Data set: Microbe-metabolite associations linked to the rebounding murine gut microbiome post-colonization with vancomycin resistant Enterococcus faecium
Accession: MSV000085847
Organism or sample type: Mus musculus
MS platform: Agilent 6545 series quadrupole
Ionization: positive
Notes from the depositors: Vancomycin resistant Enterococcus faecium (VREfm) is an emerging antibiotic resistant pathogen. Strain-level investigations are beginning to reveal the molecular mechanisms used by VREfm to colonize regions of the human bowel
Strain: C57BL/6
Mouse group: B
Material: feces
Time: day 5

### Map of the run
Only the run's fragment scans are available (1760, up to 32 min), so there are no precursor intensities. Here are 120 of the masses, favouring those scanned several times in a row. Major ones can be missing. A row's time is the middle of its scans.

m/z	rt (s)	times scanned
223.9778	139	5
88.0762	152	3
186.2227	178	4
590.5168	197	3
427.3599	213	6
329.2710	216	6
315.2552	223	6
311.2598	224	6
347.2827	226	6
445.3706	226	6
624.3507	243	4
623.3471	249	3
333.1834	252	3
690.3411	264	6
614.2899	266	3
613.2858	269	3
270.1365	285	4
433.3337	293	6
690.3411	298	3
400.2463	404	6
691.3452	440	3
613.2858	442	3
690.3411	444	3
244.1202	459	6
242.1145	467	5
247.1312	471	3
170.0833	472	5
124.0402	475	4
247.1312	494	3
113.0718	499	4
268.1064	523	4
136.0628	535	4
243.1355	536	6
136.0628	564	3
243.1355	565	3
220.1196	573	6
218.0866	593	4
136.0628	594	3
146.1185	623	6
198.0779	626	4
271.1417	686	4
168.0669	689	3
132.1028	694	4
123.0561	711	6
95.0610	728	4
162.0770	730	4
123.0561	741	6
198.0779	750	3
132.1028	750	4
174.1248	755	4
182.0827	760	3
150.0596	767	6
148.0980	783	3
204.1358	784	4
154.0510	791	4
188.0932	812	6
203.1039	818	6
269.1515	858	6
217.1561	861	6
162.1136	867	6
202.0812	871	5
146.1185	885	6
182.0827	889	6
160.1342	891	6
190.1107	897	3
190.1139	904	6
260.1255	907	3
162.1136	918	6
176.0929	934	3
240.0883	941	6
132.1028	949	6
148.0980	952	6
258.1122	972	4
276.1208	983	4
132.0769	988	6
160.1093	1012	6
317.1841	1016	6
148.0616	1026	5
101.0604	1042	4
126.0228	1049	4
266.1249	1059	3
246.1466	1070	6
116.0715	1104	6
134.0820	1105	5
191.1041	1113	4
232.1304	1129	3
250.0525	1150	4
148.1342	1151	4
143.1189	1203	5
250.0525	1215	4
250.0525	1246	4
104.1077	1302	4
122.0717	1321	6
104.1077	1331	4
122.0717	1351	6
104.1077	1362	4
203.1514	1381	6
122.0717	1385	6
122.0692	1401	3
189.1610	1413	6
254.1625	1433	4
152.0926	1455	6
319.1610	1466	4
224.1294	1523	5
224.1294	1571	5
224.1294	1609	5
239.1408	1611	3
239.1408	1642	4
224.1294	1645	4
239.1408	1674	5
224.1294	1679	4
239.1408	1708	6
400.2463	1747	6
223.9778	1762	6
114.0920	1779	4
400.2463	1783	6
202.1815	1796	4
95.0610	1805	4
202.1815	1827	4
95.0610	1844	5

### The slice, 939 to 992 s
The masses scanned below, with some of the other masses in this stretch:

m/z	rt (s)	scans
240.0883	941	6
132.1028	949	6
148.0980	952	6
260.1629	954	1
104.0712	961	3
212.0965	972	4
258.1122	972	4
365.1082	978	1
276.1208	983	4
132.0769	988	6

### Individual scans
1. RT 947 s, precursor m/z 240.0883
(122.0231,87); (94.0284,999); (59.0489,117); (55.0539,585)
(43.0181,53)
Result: Ion C11H14NO5+, likely [M+H]+ of C11H13NO5; structure open. Estimated probability 0.99. Class: Pyridines and derivatives.
Fragment ions:
  122.0231 = C6H4NO2+ (loss of C5H10O3)
  94.0284 = C5H4NO+ (loss of C6H10O4)
  59.0489 = C3H7O+ (loss of C8H7NO4)
  55.0539 = C4H7+ (loss of C7H7NO5)
  43.0181 = C2H3O+ (loss of C9H11NO4)

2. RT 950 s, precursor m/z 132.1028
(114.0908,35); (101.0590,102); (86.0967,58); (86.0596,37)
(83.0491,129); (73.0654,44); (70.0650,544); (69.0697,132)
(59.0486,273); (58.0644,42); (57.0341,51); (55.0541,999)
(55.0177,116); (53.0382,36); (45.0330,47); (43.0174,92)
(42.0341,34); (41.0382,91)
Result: Tentatively 5-(methylamino)pentanoic acid, CNCCCCC(=O)O or a related isomer (C6H13NO2, [M+H]+). Estimated probability 0.54.
Fragment ions:
  101.0590 = C5H9O2+ (loss of CH5N)
  86.0967 = C5H12N+ (loss of CH2O2)
  83.0491 = C5H7O+
  73.0654 = C4H9O+ (loss of C2H5NO)
  70.0650 = C4H8N+ (loss of C2H6O2)
  69.0697 = C5H9+ (loss of CH5NO2)
  59.0486 = C3H7O+ (loss of C3H7NO)
  58.0644 = C3H8N+ (loss of C3H6O2)
  57.0341 = C3H5O+ (loss of C3H9NO)
  55.0541 = C4H7+ (loss of C2H7NO2)
  55.0177 = C3H3O+
  45.0330 = C2H5O+ (loss of C4H9NO)
  43.0174 = C2H3O+ (loss of C4H11NO)
  41.0382 = C3H5+ (loss of C3H9NO2)

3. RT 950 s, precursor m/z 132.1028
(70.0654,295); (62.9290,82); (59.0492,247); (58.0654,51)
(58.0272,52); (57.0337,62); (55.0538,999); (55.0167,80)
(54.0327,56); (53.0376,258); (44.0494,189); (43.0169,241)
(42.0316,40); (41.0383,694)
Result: Tentatively 5-(methylamino)pentanoic acid, CNCCCCC(=O)O or a related isomer (C6H13NO2, [M+H]+). Estimated probability 0.54.
Fragment ions:
  70.0654 = C4H8N+ (loss of C2H6O2)
  59.0492 = C3H7O+ (loss of C3H7NO)
  58.0654 = C3H8N+ (loss of C3H6O2)
  57.0337 = C3H5O+ (loss of C3H9NO)
  55.0538 = C4H7+ (loss of C2H7NO2)
  53.0376 = C4H5+
  44.0494 = C2H6N+ (loss of C4H8O2)
  43.0169 = C2H3O+ (loss of C4H11NO)
  41.0383 = C3H5+ (loss of C3H9NO2)

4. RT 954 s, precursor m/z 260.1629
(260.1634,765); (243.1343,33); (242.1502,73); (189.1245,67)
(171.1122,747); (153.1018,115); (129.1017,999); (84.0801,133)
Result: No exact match. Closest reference: N5-Acetyl-N2-gamma-L-glutamyl-L-ornithine, CC(=O)NCCCC(NC(=O)CCC(N)C(=O)O)C(=O)O ([M+H]+ 304.1503), shifted by -43.9898 (-CO2). Formula C11H21N3O4, [M+H]+. Treat the relationship as a lead only.
Fragment ions:
  242.1502 = C11H20N3O3+ (loss of H2O)
  171.1122 = C8H15N2O2+ (loss of C3H7NO2)
  153.1018 = C8H13N2O+ (loss of C3H9NO3)
  129.1017 = C6H13N2O+ (loss of C5H9NO3)
  84.0801 = C5H10N+ (loss of C6H12N2O4)

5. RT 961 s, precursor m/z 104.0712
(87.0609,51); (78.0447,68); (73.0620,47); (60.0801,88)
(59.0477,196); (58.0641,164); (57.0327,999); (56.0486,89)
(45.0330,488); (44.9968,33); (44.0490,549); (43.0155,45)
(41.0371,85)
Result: [M+H]+ of C4H9NO2; probably 3-aminoisobutanoic acid, CC(CN)C(=O)O or a near isomer. Estimated probability 0.77. Class: Carboxylic acids and derivatives.
Structure candidates for C4H9NO2 [M+H]+, most likely first:
  3-aminoisobutanoic acid, CC(CN)C(=O)O, p=45%
  other, p=55%
Fragment ions:
  60.0801 = C3H10N+ (loss of CO2)
  58.0641 = C3H8N+ (loss of CH2O2)
  57.0327 = C3H5O+ (loss of CH5NO)
  56.0486 = C3H6N+ (loss of CH4O2)
  45.0330 = C2H5O+ (loss of C2H5NO)
  44.0490 = C2H6N+ (loss of C2H4O2)

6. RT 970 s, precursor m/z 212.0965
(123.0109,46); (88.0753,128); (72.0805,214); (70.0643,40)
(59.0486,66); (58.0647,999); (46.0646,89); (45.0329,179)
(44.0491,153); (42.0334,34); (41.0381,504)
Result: [M]+ of C7H18NO4S, probably C[N+](C)(CCO)CCCS(=O)(=O)[O-]. Estimated probability 0.81. Class: Organic sulfonic acids and derivatives.
Structure candidates for C7H17NO4S [M]+, most likely first:
  C[N+](C)(CCO)CCCS(=O)(=O)[O-], p=81%
  other, p=19%
Fragment ions:
  123.0109 = C3H7O3S+ (loss of C4H11NO)
  88.0753 = C4H10NO+ (loss of C3H8O3S)
  72.0805 = C4H10N+ (loss of C3H8O4S)
  59.0486 = C3H7O+ (loss of C4H11NO3S)
  58.0647 = C3H8N+ dimethyliminium
  46.0646 = C2H8N+ (loss of C5H10O4S)
  45.0329 = C2H5O+ (loss of C5H13NO3S)
  44.0491 = C2H6N+ (loss of C5H12O4S)
  41.0381 = C3H5+

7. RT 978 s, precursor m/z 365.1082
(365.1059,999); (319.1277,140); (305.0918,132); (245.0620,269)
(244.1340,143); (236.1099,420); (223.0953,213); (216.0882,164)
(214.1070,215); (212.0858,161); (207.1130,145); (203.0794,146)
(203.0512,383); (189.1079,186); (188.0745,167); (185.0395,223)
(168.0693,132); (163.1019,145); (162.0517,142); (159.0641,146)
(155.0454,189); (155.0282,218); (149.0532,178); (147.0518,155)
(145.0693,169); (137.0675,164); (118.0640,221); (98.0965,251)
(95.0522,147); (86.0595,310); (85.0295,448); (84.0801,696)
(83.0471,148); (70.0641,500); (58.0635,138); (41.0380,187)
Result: Fragments with one fitting formula: 98.0965 C6H12N+, 86.0595 C4H8NO+, 41.0380 C3H5+.

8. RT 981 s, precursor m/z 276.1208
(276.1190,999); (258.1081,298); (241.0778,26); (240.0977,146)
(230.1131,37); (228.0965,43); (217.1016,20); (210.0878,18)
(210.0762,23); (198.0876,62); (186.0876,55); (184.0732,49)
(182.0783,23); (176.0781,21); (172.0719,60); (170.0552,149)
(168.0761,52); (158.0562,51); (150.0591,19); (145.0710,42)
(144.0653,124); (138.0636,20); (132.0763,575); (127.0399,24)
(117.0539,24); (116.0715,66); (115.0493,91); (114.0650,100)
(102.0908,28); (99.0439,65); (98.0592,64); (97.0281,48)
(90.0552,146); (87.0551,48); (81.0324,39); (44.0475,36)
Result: Best ion formula, uncertain: C10H18N3O6+. Estimated probability 0.59.
Fragment ions:
  276.1190 = C10H18N3O6+ precursor
  258.1081 = C10H16N3O5+ (loss of H2O)
  240.0977 = C10H14N3O4+ (loss of 2 H2O)
  230.1131 = C9H16N3O4+ (loss of CH2O2)
  228.0965 = C9H14N3O4+ (loss of CH4O2)
  198.0876 = C8H12N3O3+ (loss of C2H6O3)
  186.0876 = C7H12N3O3+ (loss of C3H6O3)
  172.0719 = C6H10N3O3+ (loss of C4H8O3)
  170.0552 = C6H8N3O3+ (loss of C4H10O3)
  168.0761 = C7H10N3O2+ (loss of C3H8O4)
  158.0562 = C5H8N3O3+ (loss of C5H10O3)
  144.0653 = C6H10NO3+ (loss of C4H8N2O3)
  132.0763 = C4H10N3O2+ (loss of C6H8O4)
  115.0493 = C4H7N2O2+ (loss of C6H11NO4)
  114.0650 = C4H8N3O+ (loss of C6H10O5)
  102.0908 = C5H12NO+ (loss of C5H6N2O5)
  99.0439 = C5H7O2+ (loss of C5H11N3O4)
  98.0592 = C5H8NO+ (loss of C5H10N2O5)
  97.0281 = C5H5O2+ (loss of C5H13N3O4)
  90.0552 = C3H8NO2+ (loss of C7H10N2O4)
  87.0551 = C3H7N2O+ (loss of C7H11NO5)

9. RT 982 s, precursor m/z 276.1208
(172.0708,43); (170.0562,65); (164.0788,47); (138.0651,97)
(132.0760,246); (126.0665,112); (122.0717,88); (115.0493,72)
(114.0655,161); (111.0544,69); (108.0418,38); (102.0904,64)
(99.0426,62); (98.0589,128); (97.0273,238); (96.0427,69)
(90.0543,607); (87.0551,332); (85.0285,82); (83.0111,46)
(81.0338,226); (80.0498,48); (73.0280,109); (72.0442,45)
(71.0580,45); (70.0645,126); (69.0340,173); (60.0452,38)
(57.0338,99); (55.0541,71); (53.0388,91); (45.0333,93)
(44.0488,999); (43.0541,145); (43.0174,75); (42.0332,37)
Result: Losses from the precursor: C6H10O5 to 114.0655. Fragments with one fitting formula: 87.0551 C3H7N2O+, 85.0285 C4H5O2+, 81.0338 C5H5O+, 73.0280 C3H5O2+, 70.0645 C4H8N+, 57.0338 C3H5O+, 55.0541 C4H7+, 53.0388 C4H5+, 45.0333 C2H5O+, 43.0541 C3H7+, 43.0174 C2H3O+.

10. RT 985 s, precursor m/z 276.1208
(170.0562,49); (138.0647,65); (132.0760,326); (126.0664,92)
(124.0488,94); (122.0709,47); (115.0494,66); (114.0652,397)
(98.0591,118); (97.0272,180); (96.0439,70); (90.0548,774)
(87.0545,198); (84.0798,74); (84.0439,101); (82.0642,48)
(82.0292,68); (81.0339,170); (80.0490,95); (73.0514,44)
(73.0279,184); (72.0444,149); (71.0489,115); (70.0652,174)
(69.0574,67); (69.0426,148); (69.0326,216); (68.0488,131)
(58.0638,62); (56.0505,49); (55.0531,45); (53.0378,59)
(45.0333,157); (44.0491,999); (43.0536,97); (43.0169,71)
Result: Losses from the precursor: C6H10O5 to 114.0652. Fragments with one fitting formula: 126.0664 C5H8N3O+, 96.0439 C5H6NO+, 90.0548 C3H8NO2+, 84.0439 C4H6NO+, 80.0490 C5H6N+, 73.0279 C3H5O2+, 72.0444 C3H6NO+, 71.0489 C4H7O+, 70.0652 C4H8N+, 45.0333 C2H5O+, 44.0491 C2H6N+.

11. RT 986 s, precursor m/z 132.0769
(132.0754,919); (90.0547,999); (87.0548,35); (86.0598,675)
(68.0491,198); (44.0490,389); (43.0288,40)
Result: Fragments with one fitting formula: 90.0547 C3H8NO2+, 86.0598 C4H8NO+, 68.0491 C4H6N+, 44.0490 C2H6N+.

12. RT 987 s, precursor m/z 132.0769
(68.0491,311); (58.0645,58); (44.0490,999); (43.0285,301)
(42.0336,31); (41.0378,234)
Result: Fragments with one fitting formula: 68.0491 C4H6N+, 58.0645 C3H8N+, 44.0490 C2H6N+.

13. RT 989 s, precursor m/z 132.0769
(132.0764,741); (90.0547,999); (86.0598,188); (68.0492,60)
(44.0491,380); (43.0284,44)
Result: Fragments with one fitting formula: 90.0547 C3H8NO2+, 86.0598 C4H8NO+, 68.0492 C4H6N+, 44.0491 C2H6N+.

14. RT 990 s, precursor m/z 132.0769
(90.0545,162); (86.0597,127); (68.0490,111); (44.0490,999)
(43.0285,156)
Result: Fragments with one fitting formula: 90.0545 C3H8NO2+, 86.0597 C4H8NO+, 68.0490 C4H6N+, 44.0490 C2H6N+.

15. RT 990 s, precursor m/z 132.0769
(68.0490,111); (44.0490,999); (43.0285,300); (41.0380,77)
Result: Fragments with one fitting formula: 68.0490 C4H6N+, 44.0490 C2H6N+, 41.0380 C3H5+.

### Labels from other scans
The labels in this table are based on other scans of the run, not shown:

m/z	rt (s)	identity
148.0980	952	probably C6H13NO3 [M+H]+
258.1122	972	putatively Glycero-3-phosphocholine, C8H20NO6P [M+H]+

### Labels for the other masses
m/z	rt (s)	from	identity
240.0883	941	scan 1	probably C11H13NO5 [M+H]+
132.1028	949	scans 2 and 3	tentatively 5-(methylamino)pentanoic acid or an isomer, C6H13NO2 [M+H]+
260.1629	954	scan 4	probably C11H21N3O4 [M+H]+
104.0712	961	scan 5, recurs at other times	likely 3-aminoisobutanoic acid or an isomer, C4H9NO2 [M+H]+ (perhaps background, or a peak's tail)
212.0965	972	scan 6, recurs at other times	likely C[N+](C)(CCO)CCCS(=O)(=O)[O-], C7H18NO4S [M]+, usually a lab contaminant (perhaps background, or a peak's tail)
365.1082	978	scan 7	no label
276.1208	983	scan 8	tentatively C10H18N3O6+
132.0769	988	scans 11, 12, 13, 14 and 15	no label